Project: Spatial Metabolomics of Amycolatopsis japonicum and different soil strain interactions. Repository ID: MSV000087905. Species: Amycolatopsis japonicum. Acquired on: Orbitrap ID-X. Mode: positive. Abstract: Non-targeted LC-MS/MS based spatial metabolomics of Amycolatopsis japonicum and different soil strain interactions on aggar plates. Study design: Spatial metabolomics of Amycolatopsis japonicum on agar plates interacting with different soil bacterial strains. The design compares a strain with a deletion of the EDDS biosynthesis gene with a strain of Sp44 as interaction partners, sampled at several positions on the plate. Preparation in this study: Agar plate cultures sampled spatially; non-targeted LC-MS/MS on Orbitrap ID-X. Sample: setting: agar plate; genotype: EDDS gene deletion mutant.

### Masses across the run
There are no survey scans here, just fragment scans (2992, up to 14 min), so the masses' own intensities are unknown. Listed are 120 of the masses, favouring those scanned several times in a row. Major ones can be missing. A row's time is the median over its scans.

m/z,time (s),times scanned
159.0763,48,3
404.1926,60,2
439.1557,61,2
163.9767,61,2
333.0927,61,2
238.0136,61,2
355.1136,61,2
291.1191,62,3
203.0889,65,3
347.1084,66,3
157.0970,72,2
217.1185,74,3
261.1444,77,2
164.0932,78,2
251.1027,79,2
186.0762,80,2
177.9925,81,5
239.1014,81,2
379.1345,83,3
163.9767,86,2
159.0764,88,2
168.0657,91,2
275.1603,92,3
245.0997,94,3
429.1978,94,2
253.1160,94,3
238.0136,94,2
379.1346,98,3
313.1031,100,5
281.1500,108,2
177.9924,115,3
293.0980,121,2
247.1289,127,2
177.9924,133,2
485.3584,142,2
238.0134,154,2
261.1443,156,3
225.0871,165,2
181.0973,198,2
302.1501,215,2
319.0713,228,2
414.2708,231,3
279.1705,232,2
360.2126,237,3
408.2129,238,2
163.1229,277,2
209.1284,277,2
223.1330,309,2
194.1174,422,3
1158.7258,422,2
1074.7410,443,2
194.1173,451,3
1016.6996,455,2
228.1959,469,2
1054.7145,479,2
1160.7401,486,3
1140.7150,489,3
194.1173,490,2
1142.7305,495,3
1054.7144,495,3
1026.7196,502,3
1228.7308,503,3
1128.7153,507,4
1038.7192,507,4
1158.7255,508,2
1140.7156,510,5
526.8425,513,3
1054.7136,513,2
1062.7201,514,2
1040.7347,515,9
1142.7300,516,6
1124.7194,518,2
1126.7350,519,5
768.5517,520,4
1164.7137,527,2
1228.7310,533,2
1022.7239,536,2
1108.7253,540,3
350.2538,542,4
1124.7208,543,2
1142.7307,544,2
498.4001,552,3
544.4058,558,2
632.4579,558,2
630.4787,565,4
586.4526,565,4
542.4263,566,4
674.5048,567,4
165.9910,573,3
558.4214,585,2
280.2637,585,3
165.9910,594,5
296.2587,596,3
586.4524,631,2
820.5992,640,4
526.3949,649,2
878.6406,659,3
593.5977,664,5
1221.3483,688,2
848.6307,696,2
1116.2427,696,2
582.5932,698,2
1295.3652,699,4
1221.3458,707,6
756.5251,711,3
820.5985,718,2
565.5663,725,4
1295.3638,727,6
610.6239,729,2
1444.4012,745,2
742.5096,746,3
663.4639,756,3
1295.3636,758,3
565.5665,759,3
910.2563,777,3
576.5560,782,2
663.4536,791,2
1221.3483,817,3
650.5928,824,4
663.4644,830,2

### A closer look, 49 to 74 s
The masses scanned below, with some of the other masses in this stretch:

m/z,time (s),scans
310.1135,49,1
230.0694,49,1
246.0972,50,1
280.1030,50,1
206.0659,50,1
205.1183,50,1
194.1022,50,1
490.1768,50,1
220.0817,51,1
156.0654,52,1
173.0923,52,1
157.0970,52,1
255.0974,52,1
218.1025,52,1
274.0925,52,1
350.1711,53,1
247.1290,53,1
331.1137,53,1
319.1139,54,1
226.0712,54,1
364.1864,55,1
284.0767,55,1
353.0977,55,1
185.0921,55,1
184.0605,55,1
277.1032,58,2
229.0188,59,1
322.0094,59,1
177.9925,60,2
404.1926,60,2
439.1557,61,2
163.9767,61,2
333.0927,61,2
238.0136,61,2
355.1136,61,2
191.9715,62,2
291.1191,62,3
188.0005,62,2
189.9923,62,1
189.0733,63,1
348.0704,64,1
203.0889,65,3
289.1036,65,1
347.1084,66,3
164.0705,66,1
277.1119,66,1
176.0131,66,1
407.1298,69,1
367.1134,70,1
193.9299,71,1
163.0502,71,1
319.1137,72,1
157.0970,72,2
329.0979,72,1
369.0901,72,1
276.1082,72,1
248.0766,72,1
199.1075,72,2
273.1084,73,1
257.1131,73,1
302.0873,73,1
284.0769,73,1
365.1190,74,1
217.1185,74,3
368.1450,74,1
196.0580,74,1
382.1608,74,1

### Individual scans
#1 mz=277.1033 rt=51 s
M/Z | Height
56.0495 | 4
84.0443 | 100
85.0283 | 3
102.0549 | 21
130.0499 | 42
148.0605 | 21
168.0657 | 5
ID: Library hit: .gamma.-Glutamyl-L-glutamic Acid; C10H16N2O7; [M+H]+; C(=O)(O)CCC(NC(=O)CCC(N)C(=O)O)C(=O)O. Compound class: Carboxylic acids and derivatives.
Annotated peaks:
- 56.0495 = C3H6N+
- 84.0443 = C4H6NO+
- 85.0283 = C4H5O2+
- 102.0549 = C4H8NO2+ from *CCC(N)C(=O)O
- 130.0499 = C5H8NO3+ from *C(=O)CCC(N)C(=O)O
- 148.0605 = C5H10NO4+ from *NC(CCC(=O)O)C(=O)O
- 168.0657 = C8H10NO3+

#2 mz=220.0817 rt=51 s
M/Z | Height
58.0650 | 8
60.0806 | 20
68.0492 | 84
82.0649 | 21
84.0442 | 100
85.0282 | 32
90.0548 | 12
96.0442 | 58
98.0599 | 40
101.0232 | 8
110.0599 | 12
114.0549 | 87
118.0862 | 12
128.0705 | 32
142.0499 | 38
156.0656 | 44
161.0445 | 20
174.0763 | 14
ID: Ion C8H14NO6+, likely [M+H]+ of C8H13NO6; structure open. (p = 1.00). Likely class: Carboxylic acids and derivatives.
Annotated peaks:
- 58.0650 = C3H8N+
- 60.0806 = C3H10N+
- 68.0492 = C4H6N+
- 82.0649 = C5H8N+
- 84.0442 = C4H6NO+
- 85.0282 = C4H5O2+
- 90.0548 = C3H8NO2+
- 96.0442 = C5H6NO+
- 98.0599 = C5H8NO+
- 101.0232 = C4H5O3+
- 110.0599 = C6H8NO+
- 114.0549 = C5H8NO2+
- 118.0862 = C5H12NO2+
- 128.0705 = C6H10NO2+ (loss of C2H4O4)
- 142.0499 = C6H8NO3+ (loss of C2H6O3)
- 156.0656 = C7H10NO3+ (loss of CH2O2 + H2O)
- 161.0445 = C6H9O5+ (loss of C2H5NO)
- 174.0763 = C7H12NO4+ (loss of CH2O2)
Possible structures for C8H13NO6 [M+H]+ (probability):
- 0.37 2-[(2-methoxyacetyl)amino]pentanedioic acid, COCC(=O)NC(CCC(=O)O)C(=O)O
- 0.63 none of these

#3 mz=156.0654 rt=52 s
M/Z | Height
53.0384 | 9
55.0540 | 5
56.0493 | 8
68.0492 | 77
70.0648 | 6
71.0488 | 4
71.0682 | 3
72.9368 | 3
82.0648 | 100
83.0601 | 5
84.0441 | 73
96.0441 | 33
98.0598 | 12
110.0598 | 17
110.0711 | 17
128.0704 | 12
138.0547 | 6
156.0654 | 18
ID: Ion formula C7H10NO3+; adduct and structure open. May be an in-source fragment. (p = 0.99).
Annotated peaks:
- 53.0384 = C4H5+
- 55.0540 = C4H7+
- 56.0493 = C3H6N+
- 68.0492 = C4H6N+ (loss of C3H4O3)
- 70.0648 = C4H8N+ (loss of C3H2O3)
- 82.0648 = C5H8N+ (loss of C2H2O3)
- 84.0441 = C4H6NO+ (loss of C3H4O2)
- 96.0441 = C5H6NO+ (loss of C2H4O2)
- 98.0598 = C5H8NO+ (loss of C2H2O2)
- 110.0598 = C6H8NO+ (loss of CH2O2)
- 128.0704 = C6H10NO2+ (loss of CO)
- 138.0547 = C7H8NO2+ (loss of H2O)
- 156.0654 = precursor

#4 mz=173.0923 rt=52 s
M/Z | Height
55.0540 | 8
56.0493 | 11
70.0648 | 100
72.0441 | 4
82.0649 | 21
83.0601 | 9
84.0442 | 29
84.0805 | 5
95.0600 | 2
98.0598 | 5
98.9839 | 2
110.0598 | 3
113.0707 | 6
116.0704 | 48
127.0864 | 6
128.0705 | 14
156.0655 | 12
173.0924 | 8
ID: Ion C7H13N2O3+, likely [M+H]+ of C7H12N2O3; structure open. (p = 0.77).
Annotated peaks:
- 55.0540 = C4H7+
- 56.0493 = C3H6N+
- 70.0648 = C4H8N+
- 72.0441 = C3H6NO+
- 82.0649 = C5H8N+ (loss of C2H5NO3)
- 83.0601 = C4H7N2+ (loss of C3H6O3)
- 84.0442 = C4H6NO+ (loss of C3H7NO2)
- 84.0805 = C5H10N+ (loss of C2H3NO3)
- 98.0598 = C5H8NO+ (loss of C2H5NO2)
- 113.0707 = C5H9N2O+ (loss of C2H4O2)
- 116.0704 = C5H10NO2+ (loss of C2H3NO)
- 127.0864 = C6H11N2O+ (loss of CH2O2)
- 128.0705 = C6H10NO2+ (loss of CH3NO)
- 156.0655 = C7H10NO3+ (loss of NH3)
- 173.0924 = precursor

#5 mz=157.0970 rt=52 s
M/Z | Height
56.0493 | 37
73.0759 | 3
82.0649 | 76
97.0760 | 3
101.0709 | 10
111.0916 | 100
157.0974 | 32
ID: Ion C7H13N2O2+, likely [M+H]+ of C7H12N2O2; structure open. (p = 0.99). Likely class: Carboxylic acids and derivatives.
Annotated peaks:
- 56.0493 = C3H6N+
- 82.0649 = C5H8N+ (loss of C2H5NO2)
- 101.0709 = C4H9N2O+ (loss of C3H4O)
- 111.0916 = C6H11N2+ (loss of CH2O2)
- 157.0974 = precursor
Possible structures for C7H12N2O2 [M+H]+ (probability):
- 0.15 2-ethyl-1,4,5,6-tetrahydropyrimidine-6-carboxylic acid, CCC1=NCCC(C(=O)O)N1
- 0.05 3,8-diazabicyclo[3.2.1]octane-2-carboxylic acid, O=C(O)C1NCC2CCC1N2
- 0.80 none of these

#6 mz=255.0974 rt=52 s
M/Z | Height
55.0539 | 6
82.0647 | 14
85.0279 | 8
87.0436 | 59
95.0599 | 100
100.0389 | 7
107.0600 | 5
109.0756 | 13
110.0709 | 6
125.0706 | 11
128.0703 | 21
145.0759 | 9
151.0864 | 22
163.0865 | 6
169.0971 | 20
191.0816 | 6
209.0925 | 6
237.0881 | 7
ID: Ion formula C11H15N2O5+; adduct and structure open. (p = 0.99).
Annotated peaks:
- 55.0539 = C4H7+
- 82.0647 = C5H8N+
- 85.0279 = C4H5O2+
- 87.0436 = C4H7O2+
- 95.0599 = C5H7N2+
- 100.0389 = C4H6NO2+
- 107.0600 = C6H7N2+
- 109.0756 = C6H9N2+
- 125.0706 = C6H9N2O+
- 128.0703 = C6H10NO2+
- 145.0759 = C9H9N2+
- 151.0864 = C8H11N2O+
- 163.0865 = C9H11N2O+ (loss of C2H4O4)
- 169.0971 = C8H13N2O2+ (loss of C3H2O3)
- 191.0816 = C10H11N2O2+ (loss of CH2O2 + H2O)
- 209.0925 = C10H13N2O3+ (loss of CH2O2)

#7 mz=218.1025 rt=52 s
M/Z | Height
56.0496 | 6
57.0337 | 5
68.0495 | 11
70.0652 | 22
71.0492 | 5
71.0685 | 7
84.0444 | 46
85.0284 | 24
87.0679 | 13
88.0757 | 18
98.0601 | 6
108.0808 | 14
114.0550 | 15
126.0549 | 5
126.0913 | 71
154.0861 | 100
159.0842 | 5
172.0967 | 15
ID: Ion C9H16NO5+, likely [M+H]+ of C9H15NO5; structure open. (p = 0.93). Likely class: Carboxylic acids and derivatives.
Annotated peaks:
- 56.0496 = C3H6N+
- 57.0337 = C3H5O+
- 68.0495 = C4H6N+
- 70.0652 = C4H8N+
- 71.0492 = C4H7O+
- 84.0444 = C4H6NO+
- 85.0284 = C4H5O2+
- 88.0757 = C4H10NO+
- 98.0601 = C5H8NO+
- 108.0808 = C7H10N+
- 114.0550 = C5H8NO2+
- 126.0549 = C6H8NO2+ (loss of C3H8O3)
- 126.0913 = C7H12NO+ (loss of C2H4O4)
- 154.0861 = C8H12NO2+ (loss of CH2O2 + H2O)
- 172.0967 = C8H14NO3+ (loss of CH2O2)
Possible structures for C9H15NO5 [M+H]+ (probability):
- 0.18 CC(=O)C(C)NC(CCC(=O)O)C(=O)O (in silico)
- 0.82 none of these

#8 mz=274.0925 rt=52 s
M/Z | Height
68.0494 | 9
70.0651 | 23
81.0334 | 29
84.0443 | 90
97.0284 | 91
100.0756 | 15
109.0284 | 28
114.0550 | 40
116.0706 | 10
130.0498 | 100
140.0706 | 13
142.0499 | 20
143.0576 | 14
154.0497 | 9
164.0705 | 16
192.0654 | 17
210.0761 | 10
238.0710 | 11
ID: Ion formula C11H16NO7+; adduct and structure open. (p = 0.96). Likely class: Carboxylic acids and derivatives.
Annotated peaks:
- 68.0494 = C4H6N+
- 70.0651 = C4H8N+
- 81.0334 = C5H5O+
- 84.0443 = C4H6NO+
- 97.0284 = C5H5O2+
- 100.0756 = C5H10NO+
- 109.0284 = C6H5O2+
- 114.0550 = C5H8NO2+
- 116.0706 = C5H10NO2+
- 130.0498 = C5H8NO3+
- 140.0706 = C7H10NO2+
- 142.0499 = C6H8NO3+
- 154.0497 = C7H8NO3+
- 164.0705 = C9H10NO2+
- 192.0654 = C10H10NO3+
- 210.0761 = C10H12NO4+ (loss of CH2O2 + H2O)
- 238.0710 = C11H12NO5+ (loss of 2 H2O)
Possible structures for C11H17NO8 [M+H-H2O]+ (probability):
- 0.08 O=C(O)C1CCC(=O)N1CC1(O)OCC(O)C(O)C1O
- 0.04 N-Fructosyl pyroglutamate, O=C(O)C1CCC(=O)N1CC1(O)OC(CO)C(O)C1O
- 0.88 none of these

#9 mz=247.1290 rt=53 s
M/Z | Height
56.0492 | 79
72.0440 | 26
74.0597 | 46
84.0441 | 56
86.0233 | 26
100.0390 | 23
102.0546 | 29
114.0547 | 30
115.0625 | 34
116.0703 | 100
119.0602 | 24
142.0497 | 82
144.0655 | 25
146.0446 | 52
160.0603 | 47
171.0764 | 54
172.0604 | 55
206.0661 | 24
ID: Ion C10H19N2O5+, likely [M+H]+ of C10H18N2O5; structure open. (p = 0.80). Likely class: Carboxylic acids and derivatives.
Annotated peaks:
- 56.0492 = C3H6N+
- 72.0440 = C3H6NO+
- 74.0597 = C3H8NO+
- 84.0441 = C4H6NO+
- 86.0233 = C3H4NO2+
- 100.0390 = C4H6NO2+
- 102.0546 = C4H8NO2+
- 114.0547 = C5H8NO2+
- 116.0703 = C5H10NO2+
- 119.0602 = C7H7N2+
- 142.0497 = C6H8NO3+
- 144.0655 = C6H10NO3+
- 146.0446 = C5H8NO4+
- 160.0603 = C6H10NO4+ (loss of C4H9NO)
- 171.0764 = C7H11N2O3+ (loss of C3H8O2)
- 172.0604 = C7H10NO4+ (loss of C3H9NO)

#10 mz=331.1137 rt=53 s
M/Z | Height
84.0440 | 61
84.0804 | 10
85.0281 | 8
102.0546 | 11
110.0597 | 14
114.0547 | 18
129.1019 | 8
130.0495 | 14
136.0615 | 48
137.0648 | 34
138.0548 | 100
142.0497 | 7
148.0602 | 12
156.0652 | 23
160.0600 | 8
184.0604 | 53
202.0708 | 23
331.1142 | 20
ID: Ion formula C13H19N2O8+; adduct and structure open. (p = 0.97).
Annotated peaks:
- 84.0440 = C4H6NO+
- 84.0804 = C5H10N+
- 85.0281 = C4H5O2+
- 102.0546 = C4H8NO2+
- 110.0597 = C6H8NO+
- 114.0547 = C5H8NO2+
- 129.1019 = C6H13N2O+
- 130.0495 = C5H8NO3+
- 138.0548 = C7H8NO2+
- 142.0497 = C6H8NO3+
- 148.0602 = C5H10NO4+
- 156.0652 = C7H10NO3+
- 160.0600 = C6H10NO4+
- 184.0604 = C8H10NO4+
- 202.0708 = C8H12NO5+
- 331.1142 = precursor

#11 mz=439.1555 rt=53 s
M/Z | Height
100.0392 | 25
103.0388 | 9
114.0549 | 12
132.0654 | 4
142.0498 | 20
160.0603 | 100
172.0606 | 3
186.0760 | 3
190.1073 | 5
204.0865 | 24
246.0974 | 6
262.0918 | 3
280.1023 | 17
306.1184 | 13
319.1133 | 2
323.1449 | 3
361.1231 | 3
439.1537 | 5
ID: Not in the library, but it fragments like EDDS (O=C(O)CC(NCCNC(CC(=O)O)C(=O)O)C(=O)O) offset by +146.0579 = +C6H10O4. Formula C16H26N2O12, [M+H]+. The scaffold is a hypothesis.
Annotated peaks:
- 100.0392 = C4H6NO2+
- 114.0549 = C5H8NO2+
- 132.0654 = C5H10NO3+
- 142.0498 = C6H8NO3+
- 160.0603 = C6H10NO4+
- 246.0974 = C10H16NO6+
- 280.1023 = C10H18NO8+
- 306.1184 = C12H20NO8+
- 323.1449 = C12H23N2O8+
- 361.1231 = C14H21N2O9+ (loss of C2H6O3)
- 439.1537 = precursor

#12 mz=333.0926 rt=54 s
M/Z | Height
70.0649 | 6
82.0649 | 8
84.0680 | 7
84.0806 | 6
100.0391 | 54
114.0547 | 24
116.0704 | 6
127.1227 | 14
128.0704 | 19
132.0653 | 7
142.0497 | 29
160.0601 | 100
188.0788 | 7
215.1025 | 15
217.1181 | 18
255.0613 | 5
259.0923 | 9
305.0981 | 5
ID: Ion C12H17N2O9+, likely [M+H]+ of C12H16N2O9; structure open. (p = 0.78).
Annotated peaks:
- 70.0649 = C4H8N+
- 82.0649 = C5H8N+
- 84.0806 = C5H10N+
- 100.0391 = C4H6NO2+
- 114.0547 = C5H8NO2+
- 116.0704 = C5H10NO2+
- 128.0704 = C6H10NO2+
- 132.0653 = C5H10NO3+
- 142.0497 = C6H8NO3+
- 160.0601 = C6H10NO4+
- 215.1025 = C9H15N2O4+
- 217.1181 = C9H17N2O4+
- 255.0613 = C10H11N2O6+ (loss of C2H6O3)
- 259.0923 = C10H15N2O6+ (loss of C2H2O3)
- 305.0981 = C11H17N2O8+ (loss of CO)
Possible structures for C12H16N2O9 [M+H]+ (probability):
- 0.20 O=C(O)CC(C(=O)O)N1CCN(C(CC(=O)O)C(=O)O)C(=O)C1 (in silico)
- 0.80 none of these

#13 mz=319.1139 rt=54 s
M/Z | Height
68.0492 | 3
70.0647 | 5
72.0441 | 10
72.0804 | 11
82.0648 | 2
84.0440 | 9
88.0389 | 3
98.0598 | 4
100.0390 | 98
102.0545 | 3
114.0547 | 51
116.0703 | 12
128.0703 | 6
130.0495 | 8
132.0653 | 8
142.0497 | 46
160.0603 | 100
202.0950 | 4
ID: Ion formula C12H19N2O8+; adduct and structure open. (p = 1.00). Likely class: Carboxylic acids and derivatives.
Annotated peaks:
- 70.0647 = C4H8N+
- 72.0441 = C3H6NO+
- 72.0804 = C4H10N+
- 84.0440 = C4H6NO+
- 100.0390 = C4H6NO2+
- 114.0547 = C5H8NO2+
- 116.0703 = C5H10NO2+
- 128.0703 = C6H10NO2+
- 130.0495 = C5H8NO3+
- 132.0653 = C5H10NO3+
- 142.0497 = C6H8NO3+
- 160.0603 = C6H10NO4+

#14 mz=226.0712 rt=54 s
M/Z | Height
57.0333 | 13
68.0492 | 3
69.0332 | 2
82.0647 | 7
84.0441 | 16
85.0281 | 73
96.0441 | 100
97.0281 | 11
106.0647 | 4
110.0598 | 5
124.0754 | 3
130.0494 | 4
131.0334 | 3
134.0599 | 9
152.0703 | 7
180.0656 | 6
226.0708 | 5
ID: Ion formula C10H12NO5+; adduct and structure open. (p = 0.99).
Annotated peaks:
- 57.0333 = C3H5O+
- 82.0647 = C5H8N+
- 84.0441 = C4H6NO+
- 85.0281 = C4H5O2+
- 96.0441 = C5H6NO+
- 97.0281 = C5H5O2+
- 110.0598 = C6H8NO+
- 130.0494 = C5H8NO3+ (loss of C5H4O2)
- 134.0599 = C8H8NO+ (loss of C2H4O4)
- 152.0703 = C8H10NO2+ (loss of C2H2O3)
- 180.0656 = C9H10NO3+ (loss of CH2O2)
- 226.0708 = precursor

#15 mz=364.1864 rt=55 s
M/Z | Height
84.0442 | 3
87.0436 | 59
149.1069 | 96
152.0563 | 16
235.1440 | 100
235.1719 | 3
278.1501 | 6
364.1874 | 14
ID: Ion formula probably C18H26N3O5+. (p = 0.58).
Annotated peaks:
- 87.0436 = C4H7O2+
- 149.1069 = C9H13N2+
- 235.1440 = C13H19N2O2+
- 278.1501 = C14H20N3O3+ (loss of C4H6O2)
- 364.1874 = precursor

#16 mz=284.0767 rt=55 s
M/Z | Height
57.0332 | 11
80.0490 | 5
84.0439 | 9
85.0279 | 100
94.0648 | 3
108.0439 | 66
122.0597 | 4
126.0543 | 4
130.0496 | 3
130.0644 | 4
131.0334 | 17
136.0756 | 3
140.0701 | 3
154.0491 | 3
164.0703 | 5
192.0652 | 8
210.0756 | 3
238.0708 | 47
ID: Ion formula C12H14NO7+; adduct and structure open. (p = 0.99).
Annotated peaks:
- 57.0332 = C3H5O+
- 80.0490 = C5H6N+
- 84.0439 = C4H6NO+
- 85.0279 = C4H5O2+
- 108.0439 = C6H6NO+
- 131.0334 = C5H7O4+
- 164.0703 = C9H10NO2+
- 192.0652 = C10H10NO3+ (loss of C2H4O4)
- 238.0708 = C11H12NO5+ (loss of CH2O2)

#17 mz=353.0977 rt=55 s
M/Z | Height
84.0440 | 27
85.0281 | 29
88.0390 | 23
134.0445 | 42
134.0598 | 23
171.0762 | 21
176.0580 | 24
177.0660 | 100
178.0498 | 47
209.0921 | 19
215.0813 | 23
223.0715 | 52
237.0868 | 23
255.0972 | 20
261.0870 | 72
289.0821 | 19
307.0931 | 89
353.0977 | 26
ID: Ion formula C15H17N2O8+; adduct and structure open. (p = 0.92).
Annotated peaks:
- 84.0440 = C4H6NO+
- 85.0281 = C4H5O2+
- 88.0390 = C3H6NO2+
- 134.0445 = C4H8NO4+
- 134.0598 = C8H8NO+
- 171.0762 = C7H11N2O3+
- 176.0580 = C9H8N2O2+•
- 177.0660 = C9H9N2O2+
- 178.0498 = C9H8NO3+
- 209.0921 = C10H13N2O3+
- 215.0813 = C12H11N2O2+
- 223.0715 = C10H11N2O4+
- 237.0868 = C11H13N2O4+
- 255.0972 = C11H15N2O5+ (loss of C4H2O3)
- 261.0870 = C13H13N2O4+ (loss of C2H4O4)
- 289.0821 = C14H13N2O5+ (loss of CH2O2 + H2O)
- 353.0977 = precursor

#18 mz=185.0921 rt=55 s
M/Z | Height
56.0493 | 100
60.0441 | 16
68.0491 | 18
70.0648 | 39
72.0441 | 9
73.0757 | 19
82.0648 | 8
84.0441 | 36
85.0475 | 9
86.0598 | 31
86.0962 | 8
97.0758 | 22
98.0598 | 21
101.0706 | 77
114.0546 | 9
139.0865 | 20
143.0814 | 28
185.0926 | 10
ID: Ion formula C8H13N2O3+; adduct and structure open. (p = 1.00).
Annotated peaks:
- 56.0493 = C3H6N+
- 60.0441 = C2H6NO+
- 68.0491 = C4H6N+
- 70.0648 = C4H8N+
- 72.0441 = C3H6NO+
- 73.0757 = C3H9N2+
- 82.0648 = C5H8N+
- 84.0441 = C4H6NO+
- 86.0598 = C4H8NO+ (loss of C4H5NO2)
- 86.0962 = C5H12N+ (loss of C3HNO3)
- 97.0758 = C5H9N2+ (loss of C3H4O3)
- 98.0598 = C5H8NO+ (loss of C3H5NO2)
- 101.0706 = C4H9N2O+ (loss of C4H4O2)
- 114.0546 = C5H8NO2+ (loss of C3H5NO)
- 139.0865 = C7H11N2O+ (loss of CH2O2)
- 143.0814 = C6H11N2O2+ (loss of C2H2O)
- 185.0926 = precursor

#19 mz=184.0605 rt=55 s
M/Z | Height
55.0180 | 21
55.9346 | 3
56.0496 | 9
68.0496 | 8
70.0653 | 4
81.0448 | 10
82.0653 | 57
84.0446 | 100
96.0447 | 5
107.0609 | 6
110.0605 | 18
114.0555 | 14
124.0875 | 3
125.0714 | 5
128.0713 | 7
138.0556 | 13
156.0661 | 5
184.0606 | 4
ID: Elutes with scan 2, and the two masses fit one molecule, C8H13NO6, as [M+H]+ there and [M+H-2H2O]+ here. The ion is then C8H10NO4+.
Annotated peaks:
- 55.0180 = C3H3O+
- 56.0496 = C3H6N+
- 68.0496 = C4H6N+
- 82.0653 = C5H8N+
- 84.0446 = C4H6NO+
- 96.0447 = C5H6NO+ (loss of C3H4O3)
- 110.0605 = C6H8NO+ (loss of C2H2O3)
- 114.0555 = C5H8NO2+ (loss of C3H2O2)
- 128.0713 = C6H10NO2+ (loss of C2O2)
- 138.0556 = C7H8NO2+ (loss of CH2O2)
- 156.0661 = C7H10NO3+ (loss of CO)
- 184.0606 = precursor

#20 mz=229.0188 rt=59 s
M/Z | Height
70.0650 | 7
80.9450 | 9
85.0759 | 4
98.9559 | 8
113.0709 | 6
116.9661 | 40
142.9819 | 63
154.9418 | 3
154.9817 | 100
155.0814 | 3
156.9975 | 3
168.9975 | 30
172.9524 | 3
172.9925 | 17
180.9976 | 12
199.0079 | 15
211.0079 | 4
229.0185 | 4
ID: Neutral losses: CH2O to 199.0079, C2H4O2 to 168.9975.

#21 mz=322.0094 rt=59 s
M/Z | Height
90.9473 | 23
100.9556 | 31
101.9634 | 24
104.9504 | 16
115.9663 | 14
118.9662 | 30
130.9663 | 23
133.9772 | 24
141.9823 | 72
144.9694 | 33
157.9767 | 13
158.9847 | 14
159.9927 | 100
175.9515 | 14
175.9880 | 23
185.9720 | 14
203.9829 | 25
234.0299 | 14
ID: Reads as inorganic or metal-containing ion. (p = 0.80)

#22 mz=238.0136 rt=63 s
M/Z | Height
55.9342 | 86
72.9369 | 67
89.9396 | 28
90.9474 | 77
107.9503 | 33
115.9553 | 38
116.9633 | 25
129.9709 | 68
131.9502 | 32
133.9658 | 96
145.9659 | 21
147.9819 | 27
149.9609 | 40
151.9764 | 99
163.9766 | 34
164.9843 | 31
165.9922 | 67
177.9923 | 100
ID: Reads as inorganic or metal-containing ion. (p = 0.80)

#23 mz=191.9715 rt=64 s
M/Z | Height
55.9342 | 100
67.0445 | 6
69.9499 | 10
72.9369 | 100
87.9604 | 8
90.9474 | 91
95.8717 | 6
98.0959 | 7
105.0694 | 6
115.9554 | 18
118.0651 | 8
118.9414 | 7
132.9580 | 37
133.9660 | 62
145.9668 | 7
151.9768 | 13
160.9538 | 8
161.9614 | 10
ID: Reads as inorganic or metal-containing ion. (p = 0.80)

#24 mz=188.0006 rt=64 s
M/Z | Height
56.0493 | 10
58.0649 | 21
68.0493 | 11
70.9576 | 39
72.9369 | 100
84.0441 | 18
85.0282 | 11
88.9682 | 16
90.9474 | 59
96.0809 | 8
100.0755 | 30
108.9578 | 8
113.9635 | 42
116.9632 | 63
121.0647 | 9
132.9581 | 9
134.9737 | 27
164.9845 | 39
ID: Reads as inorganic or metal-containing ion. (p = 0.80)

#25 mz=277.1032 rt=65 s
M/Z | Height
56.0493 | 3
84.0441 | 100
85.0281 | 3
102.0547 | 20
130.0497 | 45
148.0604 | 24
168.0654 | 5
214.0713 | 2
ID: C10H16N2O7, seen as [M+H]+. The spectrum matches .gamma.-Glutamyl-L-glutamic Acid, NC(CCC(=O)NC(CCC(=O)O)C(=O)O)C(=O)O (MSI level 2). Class: Carboxylic acids and derivatives.
Annotated peaks:
- 56.0493 = C3H6N+
- 84.0441 = C4H6NO+
- 85.0281 = C4H5O2+
- 102.0547 = C4H8NO2+ from *CCC(N)C(=O)O
- 130.0497 = C5H8NO3+ from *C(=O)CCC(N)C(=O)O
- 148.0604 = C5H10NO4+ from *NC(CCC(=O)O)C(=O)O
- 168.0654 = C8H10NO3+
- 214.0713 = C9H12NO5+ (loss of CH5NO2)

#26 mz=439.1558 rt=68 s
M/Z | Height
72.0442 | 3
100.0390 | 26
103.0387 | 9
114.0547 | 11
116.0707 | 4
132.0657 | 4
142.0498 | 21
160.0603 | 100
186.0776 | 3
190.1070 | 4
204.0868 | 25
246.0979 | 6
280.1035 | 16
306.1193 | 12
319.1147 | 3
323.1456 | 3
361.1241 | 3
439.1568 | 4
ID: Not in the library, but it fragments like EDDS (O=C(O)CC(NCCNC(CC(=O)O)C(=O)O)C(=O)O) offset by +146.0579 = +C6H10O4. That gives C16H26N2O12 ([M+H]+). The link is tentative.
Annotated peaks:
- 72.0442 = C3H6NO+
- 100.0390 = C4H6NO2+
- 114.0547 = C5H8NO2+
- 132.0657 = C5H10NO3+
- 142.0498 = C6H8NO3+
- 160.0603 = C6H10NO4+
- 306.1193 = C15H18N2O5+•
- 361.1241 = C14H21N2O9+ (loss of C2H6O3)
- 439.1568 = precursor

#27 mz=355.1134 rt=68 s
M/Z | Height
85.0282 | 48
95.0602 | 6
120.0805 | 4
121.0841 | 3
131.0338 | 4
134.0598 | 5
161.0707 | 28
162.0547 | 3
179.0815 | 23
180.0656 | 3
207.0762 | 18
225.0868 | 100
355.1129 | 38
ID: Formula C15H18N2O8 ([M+H]+), rings plus double bonds: 8. No structure assigned.
Annotated peaks:
- 85.0282 = C4H5O2+
- 95.0602 = C5H7N2+
- 120.0805 = C8H10N+
- 131.0338 = C5H7O4+
- 134.0598 = C8H8NO+
- 161.0707 = C9H9N2O+
- 179.0815 = C9H11N2O2+
- 207.0762 = C10H11N2O3+
- 225.0868 = C10H13N2O4+
- 355.1129 = precursor

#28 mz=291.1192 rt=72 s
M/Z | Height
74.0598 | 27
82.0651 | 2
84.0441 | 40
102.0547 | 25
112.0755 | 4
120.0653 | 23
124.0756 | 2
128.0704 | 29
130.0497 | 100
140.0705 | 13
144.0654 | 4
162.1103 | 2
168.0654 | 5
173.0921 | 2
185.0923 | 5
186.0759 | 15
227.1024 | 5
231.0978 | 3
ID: Ion C11H19N2O7+, likely [M+H]+ of C11H18N2O7; structure open. (p = 1.00). Likely class: Carboxylic acids and derivatives.
Annotated peaks:
- 74.0598 = C3H8NO+
- 84.0441 = C4H6NO+
- 102.0547 = C4H8NO2+
- 120.0653 = C4H10NO3+
- 128.0704 = C6H10NO2+
- 130.0497 = C5H8NO3+
- 140.0705 = C7H10NO2+
- 144.0654 = C6H10NO3+
- 168.0654 = C8H10NO3+
- 185.0923 = C8H13N2O3+
- 186.0759 = C8H12NO4+
- 227.1024 = C10H15N2O4+ (loss of CH2O2 + H2O)
Possible structures for C11H18N2O7 [M+H]+ (probability):
- 0.13 CC(=O)NC(CCC(=O)NC(C(=O)O)C(C)O)C(=O)O (in silico)
- 0.87 none of these

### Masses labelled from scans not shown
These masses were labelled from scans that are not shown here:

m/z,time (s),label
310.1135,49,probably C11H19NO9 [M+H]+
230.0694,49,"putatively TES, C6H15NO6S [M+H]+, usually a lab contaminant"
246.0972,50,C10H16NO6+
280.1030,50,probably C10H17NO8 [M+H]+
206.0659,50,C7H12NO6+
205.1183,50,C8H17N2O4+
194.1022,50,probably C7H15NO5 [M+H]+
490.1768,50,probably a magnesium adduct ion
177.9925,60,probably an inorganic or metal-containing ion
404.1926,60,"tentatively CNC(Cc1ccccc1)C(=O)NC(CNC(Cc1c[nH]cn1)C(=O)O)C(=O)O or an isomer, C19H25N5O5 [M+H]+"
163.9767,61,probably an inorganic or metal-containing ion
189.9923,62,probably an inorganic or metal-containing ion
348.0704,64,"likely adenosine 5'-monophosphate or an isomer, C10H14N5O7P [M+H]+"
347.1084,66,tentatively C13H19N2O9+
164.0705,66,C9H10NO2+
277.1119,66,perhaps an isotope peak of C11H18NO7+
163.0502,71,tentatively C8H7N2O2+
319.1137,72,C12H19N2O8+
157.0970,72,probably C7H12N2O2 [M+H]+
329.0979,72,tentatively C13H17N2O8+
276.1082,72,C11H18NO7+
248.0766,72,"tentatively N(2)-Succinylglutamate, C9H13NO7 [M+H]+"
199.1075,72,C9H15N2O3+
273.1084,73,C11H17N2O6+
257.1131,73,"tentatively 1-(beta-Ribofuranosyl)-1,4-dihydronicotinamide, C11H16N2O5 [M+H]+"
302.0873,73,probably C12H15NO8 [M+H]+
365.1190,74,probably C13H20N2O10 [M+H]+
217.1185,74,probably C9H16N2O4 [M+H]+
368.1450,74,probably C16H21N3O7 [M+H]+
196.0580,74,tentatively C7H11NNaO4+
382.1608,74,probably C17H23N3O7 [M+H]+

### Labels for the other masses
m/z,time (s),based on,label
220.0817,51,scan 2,probably C8H13NO6 [M+H]+
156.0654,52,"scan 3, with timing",probably [M+H-NH3]+ of the molecule that gives 173.0923 (C7H12N2O3)
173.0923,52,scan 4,probably C7H12N2O3 [M+H]+
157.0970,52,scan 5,probably C7H12N2O2 [M+H]+
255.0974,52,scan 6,C11H15N2O5+
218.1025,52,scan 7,probably C9H15NO5 [M+H]+
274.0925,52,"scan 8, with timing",probably [M+H-2H2O]+ of the molecule that gives 310.1135 (C11H19NO9)
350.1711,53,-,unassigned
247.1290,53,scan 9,probably C10H18N2O5 [M+H]+
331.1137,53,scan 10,C13H19N2O8+
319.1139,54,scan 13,C12H19N2O8+
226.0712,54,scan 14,C10H12NO5+
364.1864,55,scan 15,tentatively C18H26N3O5+
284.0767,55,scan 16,C12H14NO7+
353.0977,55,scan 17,C15H17N2O8+
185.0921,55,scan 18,C8H13N2O3+
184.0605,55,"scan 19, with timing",probably [M+H-2H2O]+ of the molecule that gives 220.0817 (C8H13NO6)
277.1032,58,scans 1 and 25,"putatively .gamma.-Glutamyl-L-glutamic Acid, C10H16N2O7 [M+H]+"
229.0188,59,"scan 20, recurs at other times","unassigned (perhaps background, or a peak's tail)"
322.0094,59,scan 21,probably an inorganic or metal-containing ion
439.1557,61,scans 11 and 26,probably C16H26N2O12 [M+H]+
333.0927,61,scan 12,probably C12H16N2O9 [M+H]+
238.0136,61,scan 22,probably an inorganic or metal-containing ion
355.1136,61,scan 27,probably C15H18N2O8 [M+H]+
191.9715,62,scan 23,probably an inorganic or metal-containing ion
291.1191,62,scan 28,probably C11H18N2O7 [M+H]+
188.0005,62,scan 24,probably an inorganic or metal-containing ion
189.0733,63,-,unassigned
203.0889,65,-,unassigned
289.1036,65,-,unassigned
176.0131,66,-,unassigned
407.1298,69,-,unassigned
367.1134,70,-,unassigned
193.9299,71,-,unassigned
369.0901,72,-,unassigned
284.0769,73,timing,probably [M+H-H2O]+ of the molecule that gives 302.0873 (C12H15NO8)

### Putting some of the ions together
- At 49 s, 2 masses probably come from one molecule, C11H19NO9: 310.1135 [M+H]+ and 274.0925 [M+H-2H2O]+.
- At 51 s, 2 masses probably come from one molecule, C8H13NO6: 220.0817 [M+H]+ and 184.0605 [M+H-2H2O]+.
- At 52 s, 2 masses probably come from one molecule, C7H12N2O3: 173.0923 [M+H]+ and 156.0654 [M+H-NH3]+.
- At 73 s, 2 masses probably come from one molecule, C12H15NO8: 302.0873 [M+H]+ and 284.0769 [M+H-H2O]+.